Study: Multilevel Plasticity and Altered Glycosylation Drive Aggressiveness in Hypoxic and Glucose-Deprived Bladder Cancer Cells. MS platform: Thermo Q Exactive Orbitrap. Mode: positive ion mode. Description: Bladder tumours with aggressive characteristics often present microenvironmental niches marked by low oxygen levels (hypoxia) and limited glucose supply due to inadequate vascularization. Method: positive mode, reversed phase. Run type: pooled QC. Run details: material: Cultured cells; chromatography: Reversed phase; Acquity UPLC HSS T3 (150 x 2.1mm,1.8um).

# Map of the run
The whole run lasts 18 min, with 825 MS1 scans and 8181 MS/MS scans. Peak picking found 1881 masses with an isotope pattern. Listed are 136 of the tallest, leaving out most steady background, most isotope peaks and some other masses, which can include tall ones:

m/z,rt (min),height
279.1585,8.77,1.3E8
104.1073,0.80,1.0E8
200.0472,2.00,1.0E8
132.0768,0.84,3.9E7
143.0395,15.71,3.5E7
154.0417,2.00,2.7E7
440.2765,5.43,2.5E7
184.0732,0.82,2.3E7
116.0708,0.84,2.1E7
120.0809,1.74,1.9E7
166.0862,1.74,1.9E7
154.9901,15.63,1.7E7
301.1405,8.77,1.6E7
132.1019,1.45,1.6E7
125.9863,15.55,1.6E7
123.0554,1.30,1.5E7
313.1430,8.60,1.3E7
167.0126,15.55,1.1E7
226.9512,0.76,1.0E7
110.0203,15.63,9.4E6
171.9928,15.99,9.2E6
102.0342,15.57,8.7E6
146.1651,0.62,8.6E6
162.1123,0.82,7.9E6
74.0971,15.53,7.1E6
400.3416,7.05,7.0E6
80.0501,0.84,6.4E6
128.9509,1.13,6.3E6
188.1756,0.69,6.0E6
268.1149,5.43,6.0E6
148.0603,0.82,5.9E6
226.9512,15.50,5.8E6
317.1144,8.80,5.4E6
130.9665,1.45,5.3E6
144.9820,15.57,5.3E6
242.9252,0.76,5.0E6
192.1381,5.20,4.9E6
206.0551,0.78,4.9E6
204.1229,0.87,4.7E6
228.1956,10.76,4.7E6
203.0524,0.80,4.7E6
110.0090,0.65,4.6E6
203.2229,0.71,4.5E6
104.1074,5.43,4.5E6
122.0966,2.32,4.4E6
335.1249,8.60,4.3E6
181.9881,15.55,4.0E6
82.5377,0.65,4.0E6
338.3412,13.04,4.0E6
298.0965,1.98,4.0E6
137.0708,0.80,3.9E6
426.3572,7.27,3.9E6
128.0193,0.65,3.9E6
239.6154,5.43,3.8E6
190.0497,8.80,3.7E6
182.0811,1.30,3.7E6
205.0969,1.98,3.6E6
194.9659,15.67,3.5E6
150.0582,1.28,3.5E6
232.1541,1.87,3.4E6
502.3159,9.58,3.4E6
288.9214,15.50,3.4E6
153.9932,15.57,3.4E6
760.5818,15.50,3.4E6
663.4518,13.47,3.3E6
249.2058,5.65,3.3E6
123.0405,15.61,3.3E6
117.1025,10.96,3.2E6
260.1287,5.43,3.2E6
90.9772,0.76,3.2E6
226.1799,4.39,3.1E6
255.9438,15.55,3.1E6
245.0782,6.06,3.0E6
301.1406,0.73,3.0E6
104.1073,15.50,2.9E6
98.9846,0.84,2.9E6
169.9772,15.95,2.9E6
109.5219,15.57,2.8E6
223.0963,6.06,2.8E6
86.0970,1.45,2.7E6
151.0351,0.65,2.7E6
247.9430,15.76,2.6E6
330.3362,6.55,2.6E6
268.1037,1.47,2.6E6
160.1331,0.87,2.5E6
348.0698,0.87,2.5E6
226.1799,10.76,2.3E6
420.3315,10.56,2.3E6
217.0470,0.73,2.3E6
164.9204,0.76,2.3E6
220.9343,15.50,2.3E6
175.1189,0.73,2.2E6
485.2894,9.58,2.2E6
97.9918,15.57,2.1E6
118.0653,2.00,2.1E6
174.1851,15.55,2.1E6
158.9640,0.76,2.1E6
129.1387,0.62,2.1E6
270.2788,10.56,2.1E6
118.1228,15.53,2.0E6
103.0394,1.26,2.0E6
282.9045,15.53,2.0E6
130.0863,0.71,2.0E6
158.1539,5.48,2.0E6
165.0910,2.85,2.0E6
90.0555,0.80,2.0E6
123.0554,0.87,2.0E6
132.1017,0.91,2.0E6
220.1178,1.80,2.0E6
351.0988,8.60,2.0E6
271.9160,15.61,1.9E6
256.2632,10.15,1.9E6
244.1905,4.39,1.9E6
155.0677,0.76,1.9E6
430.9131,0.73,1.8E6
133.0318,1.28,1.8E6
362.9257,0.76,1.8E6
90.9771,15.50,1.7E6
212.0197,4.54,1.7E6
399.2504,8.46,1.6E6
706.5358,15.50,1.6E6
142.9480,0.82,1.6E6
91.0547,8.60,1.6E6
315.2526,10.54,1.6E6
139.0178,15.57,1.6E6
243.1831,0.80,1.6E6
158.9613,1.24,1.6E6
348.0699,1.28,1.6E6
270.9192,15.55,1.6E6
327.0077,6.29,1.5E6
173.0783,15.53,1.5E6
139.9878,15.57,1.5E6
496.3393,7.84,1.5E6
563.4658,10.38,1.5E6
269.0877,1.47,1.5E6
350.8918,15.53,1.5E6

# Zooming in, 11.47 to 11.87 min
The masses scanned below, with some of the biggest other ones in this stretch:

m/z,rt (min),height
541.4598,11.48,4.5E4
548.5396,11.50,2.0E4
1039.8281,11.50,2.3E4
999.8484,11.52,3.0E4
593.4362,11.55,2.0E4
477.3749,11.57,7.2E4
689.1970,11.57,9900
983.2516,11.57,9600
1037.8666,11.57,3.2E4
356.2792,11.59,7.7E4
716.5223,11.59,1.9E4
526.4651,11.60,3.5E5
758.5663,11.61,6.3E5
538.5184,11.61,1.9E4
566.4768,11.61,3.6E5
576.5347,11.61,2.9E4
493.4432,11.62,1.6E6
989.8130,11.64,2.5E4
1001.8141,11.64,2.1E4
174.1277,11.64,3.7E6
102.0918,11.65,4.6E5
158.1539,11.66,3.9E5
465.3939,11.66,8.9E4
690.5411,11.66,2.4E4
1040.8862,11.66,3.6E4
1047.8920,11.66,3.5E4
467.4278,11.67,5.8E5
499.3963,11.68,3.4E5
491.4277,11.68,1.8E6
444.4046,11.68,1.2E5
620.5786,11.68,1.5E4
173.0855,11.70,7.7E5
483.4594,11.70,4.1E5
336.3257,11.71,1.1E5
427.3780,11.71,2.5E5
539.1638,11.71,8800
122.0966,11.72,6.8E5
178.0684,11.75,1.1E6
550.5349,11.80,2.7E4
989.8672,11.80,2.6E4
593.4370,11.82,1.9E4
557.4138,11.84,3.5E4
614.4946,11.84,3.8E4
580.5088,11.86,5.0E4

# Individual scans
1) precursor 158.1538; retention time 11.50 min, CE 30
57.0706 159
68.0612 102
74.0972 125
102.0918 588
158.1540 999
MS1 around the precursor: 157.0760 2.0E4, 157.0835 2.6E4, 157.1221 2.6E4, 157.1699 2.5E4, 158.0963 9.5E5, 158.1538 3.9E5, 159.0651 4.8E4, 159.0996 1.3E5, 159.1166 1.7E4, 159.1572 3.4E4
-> Ion C9H20NO+, likely [M+H]+ of C9H19NO; structure open. (p = 0.85) The spectrum may be mixed.
Annotated peaks: 57.0706 = C4H9+ loss of C5H11NO; 74.0972 = C4H12N+ loss of C5H8O; 102.0918 = C5H12NO+ loss of C4H8; 158.1540 = C9H20NO+ precursor

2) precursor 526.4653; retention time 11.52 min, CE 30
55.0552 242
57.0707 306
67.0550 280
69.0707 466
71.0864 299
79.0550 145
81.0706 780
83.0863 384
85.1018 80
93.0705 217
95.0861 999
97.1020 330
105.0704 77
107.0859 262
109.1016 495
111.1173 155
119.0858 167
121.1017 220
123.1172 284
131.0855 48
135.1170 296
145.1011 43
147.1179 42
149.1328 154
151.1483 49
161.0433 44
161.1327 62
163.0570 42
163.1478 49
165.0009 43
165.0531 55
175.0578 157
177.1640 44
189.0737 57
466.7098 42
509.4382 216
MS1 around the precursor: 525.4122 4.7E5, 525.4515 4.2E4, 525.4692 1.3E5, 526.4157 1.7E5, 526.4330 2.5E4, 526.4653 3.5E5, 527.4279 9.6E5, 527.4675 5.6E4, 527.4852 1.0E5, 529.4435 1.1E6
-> Tentative formulas, best first: C32H64NO2S+ 0.65. If C32H64NO2S+: fragment formulas: 177.1640 C13H21+, 163.1478 C12H19+, 161.1327 C12H17+, 151.1483 C11H19+, 149.1328 C11H17+, 147.1179 C11H15+, 145.1011 C11H13+, 135.1170 C10H15+, 131.0855 C10H11+, 123.1172 C9H15+, 121.1017 C9H13+, 119.0858 C9H11+, 111.1173 C8H15+, 109.1016 C8H13+, 107.0859 C8H11+, 105.0704 C8H9+, 97.1020 C7H13+, 95.0861 C7H11+, 93.0705 C7H9+, 85.1018 C6H13+, 83.0863 C6H11+, 81.0706 C6H9+, 79.0550 C6H7+, 71.0864 C5H11+, 69.0707 C5H9+, 67.0550 C5H7+, 57.0707 C4H9+, 55.0552 C4H7+.

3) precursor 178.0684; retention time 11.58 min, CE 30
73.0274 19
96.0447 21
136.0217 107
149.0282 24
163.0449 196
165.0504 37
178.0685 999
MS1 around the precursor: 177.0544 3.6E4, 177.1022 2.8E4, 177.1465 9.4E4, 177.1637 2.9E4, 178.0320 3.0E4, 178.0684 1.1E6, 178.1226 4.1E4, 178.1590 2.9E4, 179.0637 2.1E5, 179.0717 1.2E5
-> Ion C10H12NS+, likely [M+H]+ of C10H11NS; structure open. (p = 0.94).
Annotated peaks: 136.0217 = C7H6NS+ loss of C3H6; 163.0449 = C9H9NS+•; 178.0685 = C10H12NS+ precursor
Structure candidates for C10H11NS [M+H]+, most likely first: 2-propan-2-yl-1,3-benzothiazole, CC(C)c1nc2ccccc2s1 (7%); 2-propan-2-ylthieno[2,3-b]pyridine, CC(C)c1cc2cccnc2s1 (4%); not listed (89%)

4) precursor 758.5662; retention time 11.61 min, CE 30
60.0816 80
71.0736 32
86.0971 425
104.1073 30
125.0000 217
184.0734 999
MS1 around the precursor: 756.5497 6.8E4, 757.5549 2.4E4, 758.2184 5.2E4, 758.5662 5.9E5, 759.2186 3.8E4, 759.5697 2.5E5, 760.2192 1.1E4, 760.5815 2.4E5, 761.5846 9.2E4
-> [M+H]+ of PC 34:2, C42H80NO8P (rule-based lipid annotation). Sum composition; the individual chains are not resolved.
Annotated peaks: 60.0816 = C3H10N+; 86.0971 = C5H12N+; 125.0000 = C2H6O4P+; 184.0734 = C5H15NO4P+

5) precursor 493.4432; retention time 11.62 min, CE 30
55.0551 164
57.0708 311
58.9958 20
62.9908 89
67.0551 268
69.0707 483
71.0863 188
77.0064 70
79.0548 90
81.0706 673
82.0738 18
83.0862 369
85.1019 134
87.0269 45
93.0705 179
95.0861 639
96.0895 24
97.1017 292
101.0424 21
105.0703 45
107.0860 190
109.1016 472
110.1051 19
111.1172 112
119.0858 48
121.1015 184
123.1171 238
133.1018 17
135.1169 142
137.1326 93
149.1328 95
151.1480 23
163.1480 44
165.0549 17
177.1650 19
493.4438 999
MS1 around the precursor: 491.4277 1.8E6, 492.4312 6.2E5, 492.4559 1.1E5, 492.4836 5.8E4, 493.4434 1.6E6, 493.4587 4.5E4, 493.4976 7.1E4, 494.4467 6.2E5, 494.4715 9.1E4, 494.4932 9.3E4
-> Tentative formulas, best first: C32H61OS+ 0.54. If C32H61OS+: fragment formulas: 163.1480 C12H19+, 149.1328 C11H17+, 137.1326 C10H17+, 135.1169 C10H15+, 123.1171 C9H15+, 121.1015 C9H13+, 119.0858 C9H11+, 111.1172 C8H15+, 109.1016 C8H13+, 107.0860 C8H11+, 105.0703 C8H9+, 97.1017 C7H13+, 95.0861 C7H11+, 93.0705 C7H9+, 87.0269 C4H7S+, 85.1019 C6H13+, 83.0862 C6H11+, 81.0706 C6H9+, 79.0548 C6H7+, 77.0064 C2H5OS+, 71.0863 C5H11+, 69.0707 C5H9+, 67.0551 C5H7+, 62.9908 CH3OS+, 57.0708 C4H9+, 55.0551 C4H7+.

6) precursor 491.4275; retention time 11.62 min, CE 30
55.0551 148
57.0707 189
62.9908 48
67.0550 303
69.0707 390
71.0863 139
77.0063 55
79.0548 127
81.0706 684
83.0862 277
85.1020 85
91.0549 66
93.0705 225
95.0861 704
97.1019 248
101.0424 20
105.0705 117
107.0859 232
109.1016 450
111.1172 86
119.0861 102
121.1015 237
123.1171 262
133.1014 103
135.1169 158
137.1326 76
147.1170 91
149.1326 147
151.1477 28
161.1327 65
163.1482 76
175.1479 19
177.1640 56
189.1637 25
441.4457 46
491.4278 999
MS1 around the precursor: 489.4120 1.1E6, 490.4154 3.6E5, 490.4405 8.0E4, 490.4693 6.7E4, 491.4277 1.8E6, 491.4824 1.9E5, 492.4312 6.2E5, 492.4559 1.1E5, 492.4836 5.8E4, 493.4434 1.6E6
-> Level 4: C32H59OS+.
Annotated peaks: 55.0551 = C4H7+; 57.0707 = C4H9+; 62.9908 = CH3OS+; 67.0550 = C5H7+; 69.0707 = C5H9+; 71.0863 = C5H11+; 77.0063 = C2H5OS+; 79.0548 = C6H7+; 81.0706 = C6H9+; 83.0862 = C6H11+; 85.1020 = C6H13+; 91.0549 = C7H7+; 93.0705 = C7H9+; 95.0861 = C7H11+; 97.1019 = C7H13+; 105.0705 = C8H9+; 107.0859 = C8H11+; 109.1016 = C8H13+; 111.1172 = C8H15+; 119.0861 = C9H11+; 121.1015 = C9H13+; 123.1171 = C9H15+; 133.1014 = C10H13+; 135.1169 = C10H15+; 137.1326 = C10H17+; 147.1170 = C11H15+; 149.1326 = C11H17+; 161.1327 = C12H17+; 163.1482 = C12H19+; 177.1640 = C13H21+; 441.4457 = C32H57+ loss of H2OS; 491.4278 = C32H59OS+ precursor

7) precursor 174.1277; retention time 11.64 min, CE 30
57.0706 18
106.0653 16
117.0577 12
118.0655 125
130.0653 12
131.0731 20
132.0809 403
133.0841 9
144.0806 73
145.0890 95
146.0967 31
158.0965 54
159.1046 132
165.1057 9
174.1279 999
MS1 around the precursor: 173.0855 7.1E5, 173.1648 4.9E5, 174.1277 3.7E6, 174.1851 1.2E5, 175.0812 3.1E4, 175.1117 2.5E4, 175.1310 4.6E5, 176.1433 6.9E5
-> [M+H]+, C12H15N, CC1=CC(C)(C)Nc2ccccc21, 2,2,4-Trimethyl-1,2-dihydroquinoline [level 2]. Belongs to Organoheterocyclic compounds / Quinolines and derivatives.
Annotated peaks: 118.0655 = C8H8N+ loss of C4H8; 132.0809 = C9H10N+ loss of C3H6; 144.0806 = C10H10N+ loss of C2H6; 145.0890 = C10H11N+•; 158.0965 = C11H12N+ loss of CH4; 159.1046 = C11H13N+•; 174.1279 = C12H16N+ precursor

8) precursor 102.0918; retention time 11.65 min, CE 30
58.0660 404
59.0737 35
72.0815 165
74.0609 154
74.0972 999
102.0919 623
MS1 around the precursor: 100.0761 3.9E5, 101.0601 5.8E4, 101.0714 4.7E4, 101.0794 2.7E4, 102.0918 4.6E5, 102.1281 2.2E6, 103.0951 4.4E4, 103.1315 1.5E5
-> Composition C5H12NO+; not identified further. (p = 0.94).
Annotated peaks: 58.0660 = C3H8N+ loss of C2H4O; 72.0815 = C4H10N+ loss of CH2O; 74.0609 = C3H8NO+ loss of C2H4; 74.0972 = C4H12N+ loss of CO; 102.0919 = C5H12NO+ precursor

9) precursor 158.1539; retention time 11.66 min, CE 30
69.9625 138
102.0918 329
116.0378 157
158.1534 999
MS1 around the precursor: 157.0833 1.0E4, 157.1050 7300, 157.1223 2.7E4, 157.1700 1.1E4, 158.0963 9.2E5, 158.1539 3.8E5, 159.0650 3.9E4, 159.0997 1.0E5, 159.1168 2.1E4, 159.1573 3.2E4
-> Composition C9H20NO+; not identified further. (p = 0.97).
Annotated peaks: 102.0918 = C5H12NO+ loss of C4H8; 158.1534 = C9H20NO+ precursor

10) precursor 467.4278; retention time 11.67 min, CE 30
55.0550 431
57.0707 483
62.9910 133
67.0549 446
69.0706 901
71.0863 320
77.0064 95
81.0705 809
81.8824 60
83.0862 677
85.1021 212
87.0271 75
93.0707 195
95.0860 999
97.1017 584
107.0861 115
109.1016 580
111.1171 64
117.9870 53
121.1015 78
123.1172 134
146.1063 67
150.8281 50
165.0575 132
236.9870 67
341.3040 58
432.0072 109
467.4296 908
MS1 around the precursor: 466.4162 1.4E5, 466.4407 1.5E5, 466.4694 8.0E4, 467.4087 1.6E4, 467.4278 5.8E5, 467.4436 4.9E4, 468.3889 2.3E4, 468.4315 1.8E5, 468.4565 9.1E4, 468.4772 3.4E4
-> Tentative formulas, best first: C30H59OS+ 0.36. Small ions: 123.1172 C9H15+, 121.1015 C9H13+, 111.1171 C8H15+, 109.1016 C8H13+, 107.0861 C8H11+, 97.1017 C7H13+, 95.0860 C7H11+, 93.0707 C7H9+, 85.1021 C6H13+, 83.0862 C6H11+, 81.0705 C6H9+, 71.0863 C5H11+, 69.0706 C5H9+, 67.0549 C5H7+, 57.0707 C4H9+, 55.0550 C4H7+.

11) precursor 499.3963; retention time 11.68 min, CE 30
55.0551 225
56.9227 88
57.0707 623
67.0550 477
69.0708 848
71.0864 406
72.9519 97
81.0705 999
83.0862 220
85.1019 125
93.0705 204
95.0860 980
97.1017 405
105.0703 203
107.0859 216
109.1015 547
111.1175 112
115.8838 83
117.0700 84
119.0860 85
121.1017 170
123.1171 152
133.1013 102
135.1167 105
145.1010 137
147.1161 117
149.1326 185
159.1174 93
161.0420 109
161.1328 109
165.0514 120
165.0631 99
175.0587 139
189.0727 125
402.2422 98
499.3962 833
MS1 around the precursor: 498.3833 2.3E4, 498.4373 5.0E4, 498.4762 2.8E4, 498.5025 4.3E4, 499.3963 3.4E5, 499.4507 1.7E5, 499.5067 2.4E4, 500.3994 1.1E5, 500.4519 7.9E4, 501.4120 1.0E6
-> Small ions: 161.1328 C12H17+, 159.1174 C12H15+, 149.1326 C11H17+, 135.1167 C10H15+, 133.1013 C10H13+, 123.1171 C9H15+, 121.1017 C9H13+, 119.0860 C9H11+, 117.0700 C9H9+, 111.1175 C8H15+, 109.1015 C8H13+, 107.0859 C8H11+, 105.0703 C8H9+, 97.1017 C7H13+, 95.0860 C7H11+, 93.0705 C7H9+, 85.1019 C6H13+, 83.0862 C6H11+, 81.0705 C6H9+, 71.0864 C5H11+, 69.0708 C5H9+, 67.0550 C5H7+, 57.0707 C4H9+, 55.0551 C4H7+.

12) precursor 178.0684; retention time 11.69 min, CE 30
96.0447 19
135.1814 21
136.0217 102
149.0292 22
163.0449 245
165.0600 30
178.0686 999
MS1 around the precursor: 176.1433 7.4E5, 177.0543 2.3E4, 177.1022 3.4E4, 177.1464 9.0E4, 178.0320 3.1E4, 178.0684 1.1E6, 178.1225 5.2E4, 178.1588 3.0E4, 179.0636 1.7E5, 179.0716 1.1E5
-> Ion C10H12NS+, likely [M+H]+ of C10H11NS; structure open. (p = 0.95).
Annotated peaks: 136.0217 = C7H6NS+ loss of C3H6; 163.0449 = C9H9NS+•; 178.0686 = C10H12NS+ precursor
Structure candidates for C10H11NS [M+H]+, most likely first: 2-propan-2-yl-1,3-benzothiazole, CC(C)c1nc2ccccc2s1 (7%); 2-propan-2-ylthieno[2,3-b]pyridine, CC(C)c1cc2cccnc2s1 (4%); not listed (89%)

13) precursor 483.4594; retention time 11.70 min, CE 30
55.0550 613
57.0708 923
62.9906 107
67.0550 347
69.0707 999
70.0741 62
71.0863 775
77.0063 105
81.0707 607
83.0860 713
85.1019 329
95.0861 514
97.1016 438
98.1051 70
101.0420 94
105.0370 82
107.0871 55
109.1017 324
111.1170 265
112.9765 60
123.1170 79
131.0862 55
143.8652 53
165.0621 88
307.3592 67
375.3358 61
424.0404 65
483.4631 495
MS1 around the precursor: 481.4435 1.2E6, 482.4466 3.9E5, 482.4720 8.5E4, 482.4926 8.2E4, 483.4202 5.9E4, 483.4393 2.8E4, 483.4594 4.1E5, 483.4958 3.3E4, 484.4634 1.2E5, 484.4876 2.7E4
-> Tentative formulas, best first: C31H63OS+ 0.20. Small ions: 131.0862 C10H11+, 123.1170 C9H15+, 111.1170 C8H15+, 109.1017 C8H13+, 97.1016 C7H13+, 95.0861 C7H11+, 85.1019 C6H13+, 83.0860 C6H11+, 81.0707 C6H9+, 71.0863 C5H11+, 69.0707 C5H9+, 67.0550 C5H7+, 57.0708 C4H9+, 55.0550 C4H7+.

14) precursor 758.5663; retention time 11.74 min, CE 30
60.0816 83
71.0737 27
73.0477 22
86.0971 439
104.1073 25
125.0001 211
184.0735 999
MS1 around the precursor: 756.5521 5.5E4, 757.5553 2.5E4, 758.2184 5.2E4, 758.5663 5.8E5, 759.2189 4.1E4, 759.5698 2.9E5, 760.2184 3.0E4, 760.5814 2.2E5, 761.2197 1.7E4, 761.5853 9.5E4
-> Level 3: PC 34:2 | C42H80NO8P | [M+H]+.
Annotated peaks: 60.0816 = C3H10N+; 86.0971 = C5H12N+; 125.0001 = C2H6O4P+; 184.0735 = C5H15NO4P+

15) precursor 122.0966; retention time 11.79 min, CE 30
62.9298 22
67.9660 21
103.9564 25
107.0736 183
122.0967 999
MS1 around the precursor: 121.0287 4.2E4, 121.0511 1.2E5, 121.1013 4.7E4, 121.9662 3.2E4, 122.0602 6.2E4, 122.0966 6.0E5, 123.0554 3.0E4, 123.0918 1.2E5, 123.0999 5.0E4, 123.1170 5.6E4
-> Ion C8H12N+, likely [M+H]+ of C8H11N; structure open. (p = 0.73).
Annotated peaks: 107.0736 = C7H9N+•; 122.0967 = C8H12N+ precursor
Structure candidates for C8H11N [M+H]+, most likely first: N,N-Dimethylaniline, CN(C)c1ccccc1 (34%); 2,4-Dimethylaniline, Cc1ccc(N)c(C)c1 (8%); 3,4-Dimethylaniline, Cc1ccc(N)cc1C (7%); not listed (51%)

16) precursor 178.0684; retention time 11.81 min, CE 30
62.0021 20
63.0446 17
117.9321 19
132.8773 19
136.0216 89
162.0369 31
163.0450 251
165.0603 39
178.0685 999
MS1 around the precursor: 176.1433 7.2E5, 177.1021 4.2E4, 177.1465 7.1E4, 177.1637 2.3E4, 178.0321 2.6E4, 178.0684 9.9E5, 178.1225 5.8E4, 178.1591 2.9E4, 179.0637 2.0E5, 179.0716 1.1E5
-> Ion C10H12NS+, likely [M+H]+ of C10H11NS; structure open. (p = 0.94).
Annotated peaks: 62.0021 = C4N+ loss of C6H12S; 136.0216 = C7H6NS+ loss of C3H6; 162.0369 = C9H8NS+ loss of CH4; 163.0450 = C9H9NS+•; 178.0685 = C10H12NS+ precursor
Structure candidates for C10H11NS [M+H]+, most likely first: 2-propan-2-yl-1,3-benzothiazole, CC(C)c1nc2ccccc2s1 (7%); 2-propan-2-ylthieno[2,3-b]pyridine, CC(C)c1cc2cccnc2s1 (4%); not listed (89%)

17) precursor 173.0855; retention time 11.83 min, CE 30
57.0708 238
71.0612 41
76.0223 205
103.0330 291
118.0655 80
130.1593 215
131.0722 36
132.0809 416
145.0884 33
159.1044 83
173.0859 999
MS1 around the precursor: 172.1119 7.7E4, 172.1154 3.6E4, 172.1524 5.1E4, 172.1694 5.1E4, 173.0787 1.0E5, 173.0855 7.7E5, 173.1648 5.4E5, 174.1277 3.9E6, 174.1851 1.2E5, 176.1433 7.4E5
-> Ion C6H13N4S+, likely [M+H]+ of C6H12N4S; structure open.

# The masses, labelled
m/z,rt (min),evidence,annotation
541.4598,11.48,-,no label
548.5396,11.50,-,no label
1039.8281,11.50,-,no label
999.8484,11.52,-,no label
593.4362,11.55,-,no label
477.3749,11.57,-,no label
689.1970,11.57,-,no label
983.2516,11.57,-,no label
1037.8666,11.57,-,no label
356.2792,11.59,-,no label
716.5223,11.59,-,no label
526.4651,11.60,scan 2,no label
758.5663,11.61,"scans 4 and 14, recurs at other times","PC 34:2, C42H80NO8P [M+H]+ (perhaps background, or a peak's tail)"
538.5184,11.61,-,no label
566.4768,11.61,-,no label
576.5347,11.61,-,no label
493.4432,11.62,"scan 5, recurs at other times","no label (perhaps background, or a peak's tail)"
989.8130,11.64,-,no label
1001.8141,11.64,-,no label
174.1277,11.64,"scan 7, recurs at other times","putatively 2,2,4-Trimethyl-1,2-dihydroquinoline, C12H15N [M+H]+, usually a lab contaminant (perhaps background, or a peak's tail)"
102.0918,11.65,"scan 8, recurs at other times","C5H12NO+ (perhaps background, or a peak's tail)"
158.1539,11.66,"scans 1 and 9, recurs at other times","probably C9H19NO [M+H]+ (the spectrum may be mixed) (perhaps background, or a peak's tail)"
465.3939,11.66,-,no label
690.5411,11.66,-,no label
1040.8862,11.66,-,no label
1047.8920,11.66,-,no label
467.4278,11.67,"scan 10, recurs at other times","no label (perhaps background, or a peak's tail)"
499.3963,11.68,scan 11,no label
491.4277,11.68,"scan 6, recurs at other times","C32H59OS+ (perhaps background, or a peak's tail)"
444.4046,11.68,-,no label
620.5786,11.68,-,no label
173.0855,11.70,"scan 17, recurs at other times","probably C6H12N4S [M+H]+ (perhaps background, or a peak's tail)"
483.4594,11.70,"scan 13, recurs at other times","no label (perhaps background, or a peak's tail)"
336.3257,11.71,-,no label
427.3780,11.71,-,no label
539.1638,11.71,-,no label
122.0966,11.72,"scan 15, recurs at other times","probably C8H11N [M+H]+ (perhaps background, or a peak's tail)"
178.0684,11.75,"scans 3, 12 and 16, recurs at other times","probably C10H11NS [M+H]+ (perhaps background, or a peak's tail)"
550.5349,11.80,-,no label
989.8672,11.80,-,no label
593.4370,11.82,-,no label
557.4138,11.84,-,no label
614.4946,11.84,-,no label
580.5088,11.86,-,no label